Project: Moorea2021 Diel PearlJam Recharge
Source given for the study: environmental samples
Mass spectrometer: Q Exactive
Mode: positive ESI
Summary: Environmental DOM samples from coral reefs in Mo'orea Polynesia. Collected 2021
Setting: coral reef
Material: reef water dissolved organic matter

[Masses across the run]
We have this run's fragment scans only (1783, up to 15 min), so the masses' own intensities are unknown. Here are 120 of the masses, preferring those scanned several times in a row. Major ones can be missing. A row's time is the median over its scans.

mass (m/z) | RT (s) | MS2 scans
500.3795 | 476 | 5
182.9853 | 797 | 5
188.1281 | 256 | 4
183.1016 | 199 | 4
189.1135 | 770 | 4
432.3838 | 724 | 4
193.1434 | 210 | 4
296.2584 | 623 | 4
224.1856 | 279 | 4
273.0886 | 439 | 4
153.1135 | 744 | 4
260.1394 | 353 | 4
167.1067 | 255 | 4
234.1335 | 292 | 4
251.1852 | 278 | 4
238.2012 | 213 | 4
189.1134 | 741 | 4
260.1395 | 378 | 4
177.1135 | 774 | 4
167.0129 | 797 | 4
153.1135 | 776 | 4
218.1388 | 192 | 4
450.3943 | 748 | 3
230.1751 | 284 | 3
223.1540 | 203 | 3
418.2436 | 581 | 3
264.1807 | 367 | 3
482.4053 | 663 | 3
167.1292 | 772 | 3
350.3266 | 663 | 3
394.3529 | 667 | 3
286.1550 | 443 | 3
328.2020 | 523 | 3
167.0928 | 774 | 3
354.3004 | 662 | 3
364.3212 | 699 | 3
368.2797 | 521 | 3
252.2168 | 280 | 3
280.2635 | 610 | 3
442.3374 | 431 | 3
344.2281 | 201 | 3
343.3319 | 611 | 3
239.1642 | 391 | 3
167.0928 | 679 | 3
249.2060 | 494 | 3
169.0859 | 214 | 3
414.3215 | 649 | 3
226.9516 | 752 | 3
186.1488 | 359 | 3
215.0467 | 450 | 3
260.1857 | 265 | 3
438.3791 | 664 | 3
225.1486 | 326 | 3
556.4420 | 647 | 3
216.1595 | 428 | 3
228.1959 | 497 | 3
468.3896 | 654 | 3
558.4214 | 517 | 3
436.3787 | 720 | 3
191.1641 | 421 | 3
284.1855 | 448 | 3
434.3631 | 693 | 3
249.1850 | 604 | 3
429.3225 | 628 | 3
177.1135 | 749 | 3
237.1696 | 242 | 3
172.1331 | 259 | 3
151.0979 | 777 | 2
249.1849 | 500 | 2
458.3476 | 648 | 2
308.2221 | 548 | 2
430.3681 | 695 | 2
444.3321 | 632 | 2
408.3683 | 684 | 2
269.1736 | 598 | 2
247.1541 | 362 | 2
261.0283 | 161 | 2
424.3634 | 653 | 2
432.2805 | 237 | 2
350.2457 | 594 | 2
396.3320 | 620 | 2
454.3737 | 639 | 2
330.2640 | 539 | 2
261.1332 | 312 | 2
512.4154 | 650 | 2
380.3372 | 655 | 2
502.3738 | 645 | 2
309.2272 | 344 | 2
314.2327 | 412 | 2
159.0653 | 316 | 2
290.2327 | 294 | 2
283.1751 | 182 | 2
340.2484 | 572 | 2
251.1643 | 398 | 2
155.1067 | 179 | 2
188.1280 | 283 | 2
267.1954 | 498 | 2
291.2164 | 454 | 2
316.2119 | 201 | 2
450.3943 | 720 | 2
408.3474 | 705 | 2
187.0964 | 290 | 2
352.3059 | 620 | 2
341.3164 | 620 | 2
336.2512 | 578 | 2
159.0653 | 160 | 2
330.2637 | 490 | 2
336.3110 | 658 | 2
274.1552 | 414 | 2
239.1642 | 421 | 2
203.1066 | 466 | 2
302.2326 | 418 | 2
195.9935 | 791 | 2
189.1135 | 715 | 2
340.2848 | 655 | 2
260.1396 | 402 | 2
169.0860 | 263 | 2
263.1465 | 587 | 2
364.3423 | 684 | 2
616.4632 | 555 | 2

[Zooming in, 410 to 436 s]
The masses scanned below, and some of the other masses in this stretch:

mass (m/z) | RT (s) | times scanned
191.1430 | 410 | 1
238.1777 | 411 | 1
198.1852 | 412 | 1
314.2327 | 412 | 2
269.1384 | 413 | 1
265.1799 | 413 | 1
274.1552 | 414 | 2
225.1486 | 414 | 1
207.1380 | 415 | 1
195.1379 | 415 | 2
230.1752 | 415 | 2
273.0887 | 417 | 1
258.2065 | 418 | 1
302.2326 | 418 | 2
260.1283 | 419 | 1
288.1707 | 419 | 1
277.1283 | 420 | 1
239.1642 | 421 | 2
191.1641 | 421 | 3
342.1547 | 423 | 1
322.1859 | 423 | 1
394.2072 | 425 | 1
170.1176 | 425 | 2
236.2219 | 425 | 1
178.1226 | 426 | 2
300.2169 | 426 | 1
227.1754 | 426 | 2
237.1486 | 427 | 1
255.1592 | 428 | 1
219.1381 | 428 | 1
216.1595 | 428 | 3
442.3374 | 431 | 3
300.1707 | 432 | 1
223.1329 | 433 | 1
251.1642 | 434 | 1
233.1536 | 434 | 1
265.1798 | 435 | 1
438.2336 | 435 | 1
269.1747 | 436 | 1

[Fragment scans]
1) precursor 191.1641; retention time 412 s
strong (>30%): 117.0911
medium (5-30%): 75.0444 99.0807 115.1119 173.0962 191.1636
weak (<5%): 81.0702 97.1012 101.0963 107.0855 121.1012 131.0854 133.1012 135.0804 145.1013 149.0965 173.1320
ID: C10H23O3+; most likely C10H22O3 as [M+H]+. No structure assigned.
Fragment ions:
75.0444 C3H7O2+
99.0807 C6H11O+
101.0963 C6H13O+
115.1119 C7H15O+
117.0911 C6H13O2+
191.1636 C10H23O3+ (precursor)

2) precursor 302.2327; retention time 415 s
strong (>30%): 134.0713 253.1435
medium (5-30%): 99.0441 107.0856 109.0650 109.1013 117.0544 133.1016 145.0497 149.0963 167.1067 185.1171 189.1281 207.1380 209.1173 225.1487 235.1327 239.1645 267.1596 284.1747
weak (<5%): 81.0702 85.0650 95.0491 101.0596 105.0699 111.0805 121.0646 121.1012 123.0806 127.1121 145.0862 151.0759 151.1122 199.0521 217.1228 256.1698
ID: Tentative composition C16H32NO4+. A better scan would help confirm this.

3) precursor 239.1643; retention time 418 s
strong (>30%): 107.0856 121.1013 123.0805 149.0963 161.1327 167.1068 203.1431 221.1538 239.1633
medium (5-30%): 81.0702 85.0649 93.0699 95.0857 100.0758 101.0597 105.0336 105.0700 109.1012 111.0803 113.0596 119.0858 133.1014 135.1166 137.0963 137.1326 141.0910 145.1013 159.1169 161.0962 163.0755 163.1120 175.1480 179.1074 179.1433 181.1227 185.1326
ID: C14H23O3+; most likely C14H22O3 as [M+H]+. No structure assigned.
Fragment ions:
81.0702 C6H9+
85.0649 C5H9O+
93.0699 C7H9+
95.0857 C7H11+
101.0597 C5H9O2+
105.0336 C7H5O+
105.0700 C8H9+
107.0856 C8H11+
109.1012 C8H13+
111.0803 C7H11O+
113.0596 C6H9O2+
119.0858 C9H11+
121.1013 C9H13+
123.0805 C8H11O+
133.1014 C10H13+
135.1166 C10H15+
137.0963 C9H13O+
137.1326 C10H17+
141.0910 C8H13O2+
145.1013 C11H13+
149.0963 C10H13O+
159.1169 C12H15+
161.0962 C11H13O+
161.1327 C12H17+
163.1120 C11H15O+
167.1068 C10H15O2+
175.1480 C13H19+
179.1074 C11H15O2+
179.1433 C12H19O+
181.1227 C11H17O2+
185.1326 C14H17+
203.1431 C14H19O+
221.1538 C14H21O2+
239.1633 C14H23O3+ (precursor)

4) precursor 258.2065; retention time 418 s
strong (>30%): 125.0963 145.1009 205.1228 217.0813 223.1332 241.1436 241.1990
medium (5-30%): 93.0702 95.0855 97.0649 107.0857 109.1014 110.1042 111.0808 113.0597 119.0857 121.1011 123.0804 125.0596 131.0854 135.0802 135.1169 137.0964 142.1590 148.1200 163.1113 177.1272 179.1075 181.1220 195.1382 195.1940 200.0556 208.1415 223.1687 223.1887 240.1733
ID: Tentative composition C14H28NO3+.
Fragment ions:
93.0702 C7H9+
95.0855 C7H11+
97.0649 C6H9O+
107.0857 C8H11+
109.1014 C8H13+
111.0808 C7H11O+
113.0597 C6H9O2+
119.0857 C9H11+
121.1011 C9H13+
123.0804 C8H11O+
125.0596 C7H9O2+
125.0963 C8H13O+
131.0854 C10H11+
135.0802 C9H11O+
135.1169 C10H15+
137.0964 C9H13O+
145.1009 C11H13+
163.1113 C11H15O+
177.1272 C12H17O+
181.1220 C11H17O2+
195.1382 C12H19O2+
223.1687 C14H23O2+

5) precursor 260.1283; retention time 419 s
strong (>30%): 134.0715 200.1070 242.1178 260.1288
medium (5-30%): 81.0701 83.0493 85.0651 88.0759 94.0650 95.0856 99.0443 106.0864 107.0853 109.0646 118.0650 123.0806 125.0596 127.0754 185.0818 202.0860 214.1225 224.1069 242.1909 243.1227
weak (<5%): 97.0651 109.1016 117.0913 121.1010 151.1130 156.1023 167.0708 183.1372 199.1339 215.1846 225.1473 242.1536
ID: C15H18NO3+; most likely C15H17NO3 as [M+H]+. No structure assigned.
Fragment ions:
81.0701 C6H9+
83.0493 C5H7O+
85.0651 C5H9O+
88.0759 C4H10NO+
94.0650 C6H8N+
95.0856 C7H11+
97.0651 C6H9O+
99.0443 C5H7O2+
106.0864 C4H12NO2+
107.0853 C8H11+
109.0646 C7H9O+
109.1016 C8H13+
117.0913 C6H13O2+
118.0650 C8H8N+
121.1010 C9H13+
123.0806 C8H11O+
125.0596 C7H9O2+
127.0754 C7H11O2+
156.1023 C8H14NO2+
167.0708 C9H11O3+
200.1070 C13H14NO+
202.0860 C12H12NO2+
214.1225 C14H16NO+
224.1069 C15H14NO+
242.1178 C15H16NO2+
260.1288 C15H18NO3+ (precursor)

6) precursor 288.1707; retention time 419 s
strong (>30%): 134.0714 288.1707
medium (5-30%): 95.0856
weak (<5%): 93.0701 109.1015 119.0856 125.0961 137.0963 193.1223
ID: C16H22N3O2+; most likely C16H21N3O2 as [M+H]+. No structure assigned.
Fragment ions:
95.0856 C7H11+
134.0714 C7H8N3+
137.0963 C9H13O+
288.1707 C16H22N3O2+ (precursor)

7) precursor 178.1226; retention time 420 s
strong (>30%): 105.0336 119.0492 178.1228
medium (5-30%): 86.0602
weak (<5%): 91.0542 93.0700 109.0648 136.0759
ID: C11H16NO+; most likely C11H15NO as [M+H]+. No structure assigned. Likely class: Benzene and substituted derivatives.
Fragment ions:
86.0602 C4H8NO+
105.0336 C7H5O+
119.0492 C8H7O+
136.0759 C8H10NO+
178.1228 C11H16NO+ (precursor)

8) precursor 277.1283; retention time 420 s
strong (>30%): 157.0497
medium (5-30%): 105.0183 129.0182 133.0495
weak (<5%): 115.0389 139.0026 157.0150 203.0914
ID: Triethyl citrate, C12H20O7, [M+H]+, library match (level 2). SMILES C(C)OC(=O)C(O)(CC(=O)OCC)CC(=O)OCC. Compound class: Organic acids and derivatives / Carboxylic acids and derivatives.
Fragment ions:
105.0183 C3H5O4+
115.0389 C5H7O3+
129.0182 C5H5O4+
133.0495 C5H9O4+
157.0497 C7H9O4+
203.0914 C9H15O5+

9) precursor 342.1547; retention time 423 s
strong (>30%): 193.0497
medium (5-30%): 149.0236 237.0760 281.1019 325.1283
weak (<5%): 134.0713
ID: C16H24NO7+; most likely C16H20O7 as [M+NH4]+. No structure assigned.
Fragment ions:
149.0236 C8H5O3+
193.0497 C10H9O4+
237.0760 C12H13O5+
281.1019 C14H17O6+
325.1283 C16H21O7+
Candidates for C16H20O7 [M+NH4]+, with the chance of each:
O=C1OCCOCCOCCOCCOC(=O)c2cccc1c2 0.27
O=C1OCCOCCOCCOCCOC(=O)c2ccccc21 0.08
O=C1OCCOCCOCCOCCOC(=O)c2ccc1cc2 0.04
other 0.61

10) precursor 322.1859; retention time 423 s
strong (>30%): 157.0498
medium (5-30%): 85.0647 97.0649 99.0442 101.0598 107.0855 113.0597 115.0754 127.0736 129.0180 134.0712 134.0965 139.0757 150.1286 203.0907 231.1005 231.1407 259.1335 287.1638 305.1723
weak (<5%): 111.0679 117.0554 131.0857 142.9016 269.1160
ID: Tentative composition C14H28NO7+.
Fragment ions:
85.0647 C5H9O+
97.0649 C6H9O+
99.0442 C5H7O2+
101.0598 C5H9O2+
107.0855 C8H11+
113.0597 C6H9O2+
115.0754 C6H11O2+
117.0554 C5H9O3+
129.0180 C5H5O4+
131.0857 C10H11+
134.0965 C9H12N+
139.0757 C8H11O2+
150.1286 C10H16N+
157.0498 C7H9O4+
203.0907 C9H15O5+

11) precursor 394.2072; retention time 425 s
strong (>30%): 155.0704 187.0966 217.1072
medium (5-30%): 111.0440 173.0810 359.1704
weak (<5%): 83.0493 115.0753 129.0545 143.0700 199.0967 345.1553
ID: C17H32NO9+; most likely C17H28O9 as [M+NH4]+. No structure assigned. Likely class: Carboxylic acids and derivatives.
Fragment ions:
111.0440 C6H7O2+
155.0704 C8H11O3+
173.0810 C8H13O4+
187.0966 C9H15O4+
217.1072 C10H17O5+
359.1704 C17H27O8+
Candidates for C17H28O9 [M+NH4]+, with the chance of each:
COC(=O)CCCCC(=O)OCCOCCOC(=O)CCCCC(=O)O (in silico) 0.14
other 0.86

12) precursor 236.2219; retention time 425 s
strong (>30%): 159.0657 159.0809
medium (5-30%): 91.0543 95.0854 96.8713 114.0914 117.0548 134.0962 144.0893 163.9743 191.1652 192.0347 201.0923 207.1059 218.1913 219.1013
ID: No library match. No formula scored well.

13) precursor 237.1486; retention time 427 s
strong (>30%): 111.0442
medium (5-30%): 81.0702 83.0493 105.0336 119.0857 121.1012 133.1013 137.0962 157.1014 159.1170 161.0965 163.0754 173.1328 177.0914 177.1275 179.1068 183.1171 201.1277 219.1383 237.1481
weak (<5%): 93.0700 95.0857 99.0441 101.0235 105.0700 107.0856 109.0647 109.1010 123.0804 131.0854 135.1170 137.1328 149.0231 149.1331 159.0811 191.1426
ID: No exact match. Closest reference: 7-methylidene-10-oxo-4-propan-2-ylundec-5-enoic acid, C=C(C=CC(CCC(=O)O)C(C)C)CCC(C)=O ([M+H]+ 253.1798), shifted by -16.0313 (-CH4). That gives C14H20O3 ([M+H]+). The scaffold is a hypothesis.
Fragment ions:
81.0702 C6H9+
93.0700 C7H9+
95.0857 C7H11+
99.0441 C5H7O2+
105.0336 C7H5O+
105.0700 C8H9+
107.0856 C8H11+
109.0647 C7H9O+
109.1010 C8H13+
111.0442 C6H7O2+
119.0857 C9H11+
121.1012 C9H13+
123.0804 C8H11O+
131.0854 C10H11+
133.1013 C10H13+
135.1170 C10H15+
137.0962 C9H13O+
149.1331 C11H17+
157.1014 C12H13+
159.0811 C11H11O+
159.1170 C12H15+
161.0965 C11H13O+
163.0754 C10H11O2+
173.1328 C13H17+
177.1275 C12H17O+
179.1068 C11H15O2+
183.1171 C14H15+
201.1277 C14H17O+
219.1383 C14H19O2+
237.1481 C14H21O3+ (precursor)

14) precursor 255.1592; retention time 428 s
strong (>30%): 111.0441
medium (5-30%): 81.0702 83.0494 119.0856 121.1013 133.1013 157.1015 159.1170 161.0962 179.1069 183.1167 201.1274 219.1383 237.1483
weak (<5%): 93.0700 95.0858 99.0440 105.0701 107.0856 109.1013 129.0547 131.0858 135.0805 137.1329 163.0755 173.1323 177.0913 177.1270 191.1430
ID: C14H23O4+; most likely C14H22O4 as [M+H]+. No structure assigned.
Fragment ions:
81.0702 C6H9+
83.0494 C5H7O+
107.0856 C8H11+
109.1013 C8H13+
111.0441 C6H7O2+
119.0856 C9H11+
121.1013 C9H13+
129.0547 C6H9O3+
133.1013 C10H13+
157.1015 C12H13+
159.1170 C12H15+
161.0962 C11H13O+
173.1323 C13H17+
177.1270 C12H17O+
179.1069 C11H15O2+
183.1167 C14H15+
201.1274 C14H17O+
219.1383 C14H19O2+
237.1483 C14H21O3+

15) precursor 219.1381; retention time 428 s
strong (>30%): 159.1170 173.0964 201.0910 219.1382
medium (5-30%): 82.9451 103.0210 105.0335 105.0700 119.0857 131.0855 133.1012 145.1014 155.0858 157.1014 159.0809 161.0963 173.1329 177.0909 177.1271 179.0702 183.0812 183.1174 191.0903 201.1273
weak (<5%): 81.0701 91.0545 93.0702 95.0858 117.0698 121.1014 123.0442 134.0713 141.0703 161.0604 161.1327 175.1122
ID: Elutes with scan 13, and together they fit one molecule, C14H20O3, as [M+H]+ there and [M+H-H2O]+ here. The ion is then C14H19O2+.
Fragment ions:
81.0701 C6H9+
91.0545 C7H7+
105.0335 C7H5O+
105.0700 C8H9+
117.0698 C9H9+
119.0857 C9H11+
121.1014 C9H13+
131.0855 C10H11+
133.1012 C10H13+
145.1014 C11H13+
155.0858 C12H11+
157.1014 C12H13+
159.0809 C11H11O+
159.1170 C12H15+
161.0963 C11H13O+
173.0964 C12H13O+
173.1329 C13H17+
175.1122 C12H15O+
177.0909 C11H13O2+
177.1271 C12H17O+
183.1174 C14H15+
201.1273 C14H17O+
219.1382 C14H19O2+ (precursor)

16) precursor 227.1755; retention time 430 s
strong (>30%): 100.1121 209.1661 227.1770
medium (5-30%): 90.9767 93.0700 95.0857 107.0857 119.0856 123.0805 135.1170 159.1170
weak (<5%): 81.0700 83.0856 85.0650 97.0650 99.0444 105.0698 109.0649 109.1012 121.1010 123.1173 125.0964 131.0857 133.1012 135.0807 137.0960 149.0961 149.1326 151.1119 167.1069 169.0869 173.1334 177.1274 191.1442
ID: C12H23N2O2+; most likely C12H22N2O2 as [M+H]+. No structure assigned.
Fragment ions:
83.0856 C6H11+
93.0700 C7H9+
95.0857 C7H11+
100.1121 C6H14N+
107.0857 C8H11+
109.1012 C8H13+
119.0856 C9H11+
121.1010 C9H13+
123.0805 C8H11O+
135.1170 C10H15+
137.0960 C9H13O+
151.1119 C10H15O+
227.1770 C12H23N2O2+ (precursor)
Candidates for C12H22N2O2 [M+H]+, with the chance of each:
1,8-diazacyclotetradecane-2,7-dione, O=C1CCCCC(=O)NCCCCCCN1 0.31
1,2-diazacyclotetradecane-3,14-dione, O=C1CCCCCCCCCCC(=O)NN1 0.04
other 0.65

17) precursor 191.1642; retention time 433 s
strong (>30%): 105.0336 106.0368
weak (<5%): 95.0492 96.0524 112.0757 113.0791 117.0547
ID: The ion is C10H23O3+. A better scan would help confirm this.

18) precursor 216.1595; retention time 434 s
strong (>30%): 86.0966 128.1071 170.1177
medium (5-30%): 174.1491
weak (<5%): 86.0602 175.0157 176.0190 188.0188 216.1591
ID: Ethyl 3-(N-butylacetamido)propionate, CCCCN(CCC(=O)OCC)C(C)=O; C11H21NO3, [M+H]+. No standard was run. Likely class: Carboxylic acids and derivatives.
Fragment ions:
86.0966 C5H12N+
128.1071 C7H14NO+ from *CN(CCCC)C(C)=O
170.1177 C9H16NO2+
174.1491 C9H20NO2+
216.1591 C11H22NO3+ (precursor)
Candidates for C11H21NO3 [M+H]+, with the chance of each:
Ethyl 3-(N-butylacetamido)propionate, CCCCN(CCC(=O)OCC)C(C)=O 0.96
other 0.04

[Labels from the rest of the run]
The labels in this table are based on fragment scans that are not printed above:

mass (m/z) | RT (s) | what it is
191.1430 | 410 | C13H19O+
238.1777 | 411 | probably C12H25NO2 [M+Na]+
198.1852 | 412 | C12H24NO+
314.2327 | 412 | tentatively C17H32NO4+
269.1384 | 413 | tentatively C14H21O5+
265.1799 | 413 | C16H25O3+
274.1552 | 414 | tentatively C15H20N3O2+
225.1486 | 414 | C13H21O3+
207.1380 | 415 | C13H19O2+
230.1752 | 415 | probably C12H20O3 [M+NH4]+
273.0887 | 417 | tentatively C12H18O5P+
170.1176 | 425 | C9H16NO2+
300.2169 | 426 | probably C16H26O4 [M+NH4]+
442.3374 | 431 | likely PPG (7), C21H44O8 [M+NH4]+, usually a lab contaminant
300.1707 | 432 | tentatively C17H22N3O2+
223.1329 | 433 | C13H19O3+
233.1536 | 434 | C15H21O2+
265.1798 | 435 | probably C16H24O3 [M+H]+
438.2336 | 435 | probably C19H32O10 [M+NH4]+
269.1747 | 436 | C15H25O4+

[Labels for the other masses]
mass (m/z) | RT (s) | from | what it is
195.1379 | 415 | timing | probably [M+H-H2O]+ of the molecule that gives 230.1752 (C12H20O3)
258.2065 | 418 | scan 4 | tentatively C14H28NO3+
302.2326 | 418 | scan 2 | tentatively C16H32NO4+
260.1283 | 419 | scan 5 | probably C15H17NO3 [M+H]+
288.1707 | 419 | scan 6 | probably C16H21N3O2 [M+H]+
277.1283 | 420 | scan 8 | putatively Triethyl citrate, C12H20O7 [M+H]+, usually a lab contaminant
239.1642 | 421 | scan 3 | probably C14H22O3 [M+H]+
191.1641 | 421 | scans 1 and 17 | probably C10H22O3 [M+H]+
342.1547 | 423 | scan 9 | probably C16H20O7 [M+NH4]+
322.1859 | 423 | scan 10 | tentatively C14H28NO7+
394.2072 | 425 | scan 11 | probably C17H28O9 [M+NH4]+
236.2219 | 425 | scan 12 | unlabelled
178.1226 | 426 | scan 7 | probably C11H15NO [M+H]+
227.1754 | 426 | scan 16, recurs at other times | probably C12H22N2O2 [M+H]+ (perhaps background, or a peak's tail)
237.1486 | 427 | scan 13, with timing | probably [M+H-H2O]+ of the molecule that gives 255.1592 (C14H22O4)
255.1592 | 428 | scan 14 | probably C14H22O4 [M+H]+
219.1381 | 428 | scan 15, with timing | probably [M+H-2H2O]+ of the molecule that gives 255.1592 (C14H22O4)
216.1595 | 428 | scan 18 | Ethyl 3-(N-butylacetamido)propionate, C11H21NO3 [M+H]+
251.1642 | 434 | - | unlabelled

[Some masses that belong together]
- At 415 s, 2 masses probably come from one molecule, C12H20O3: 230.1752 [M+NH4]+ and 195.1379 [M+H-H2O]+.
- At 428 s, 3 masses probably come from one molecule, C14H22O4: 255.1592 [M+H]+, 237.1486 [M+H-H2O]+ and 219.1381 [M+H-2H2O]+.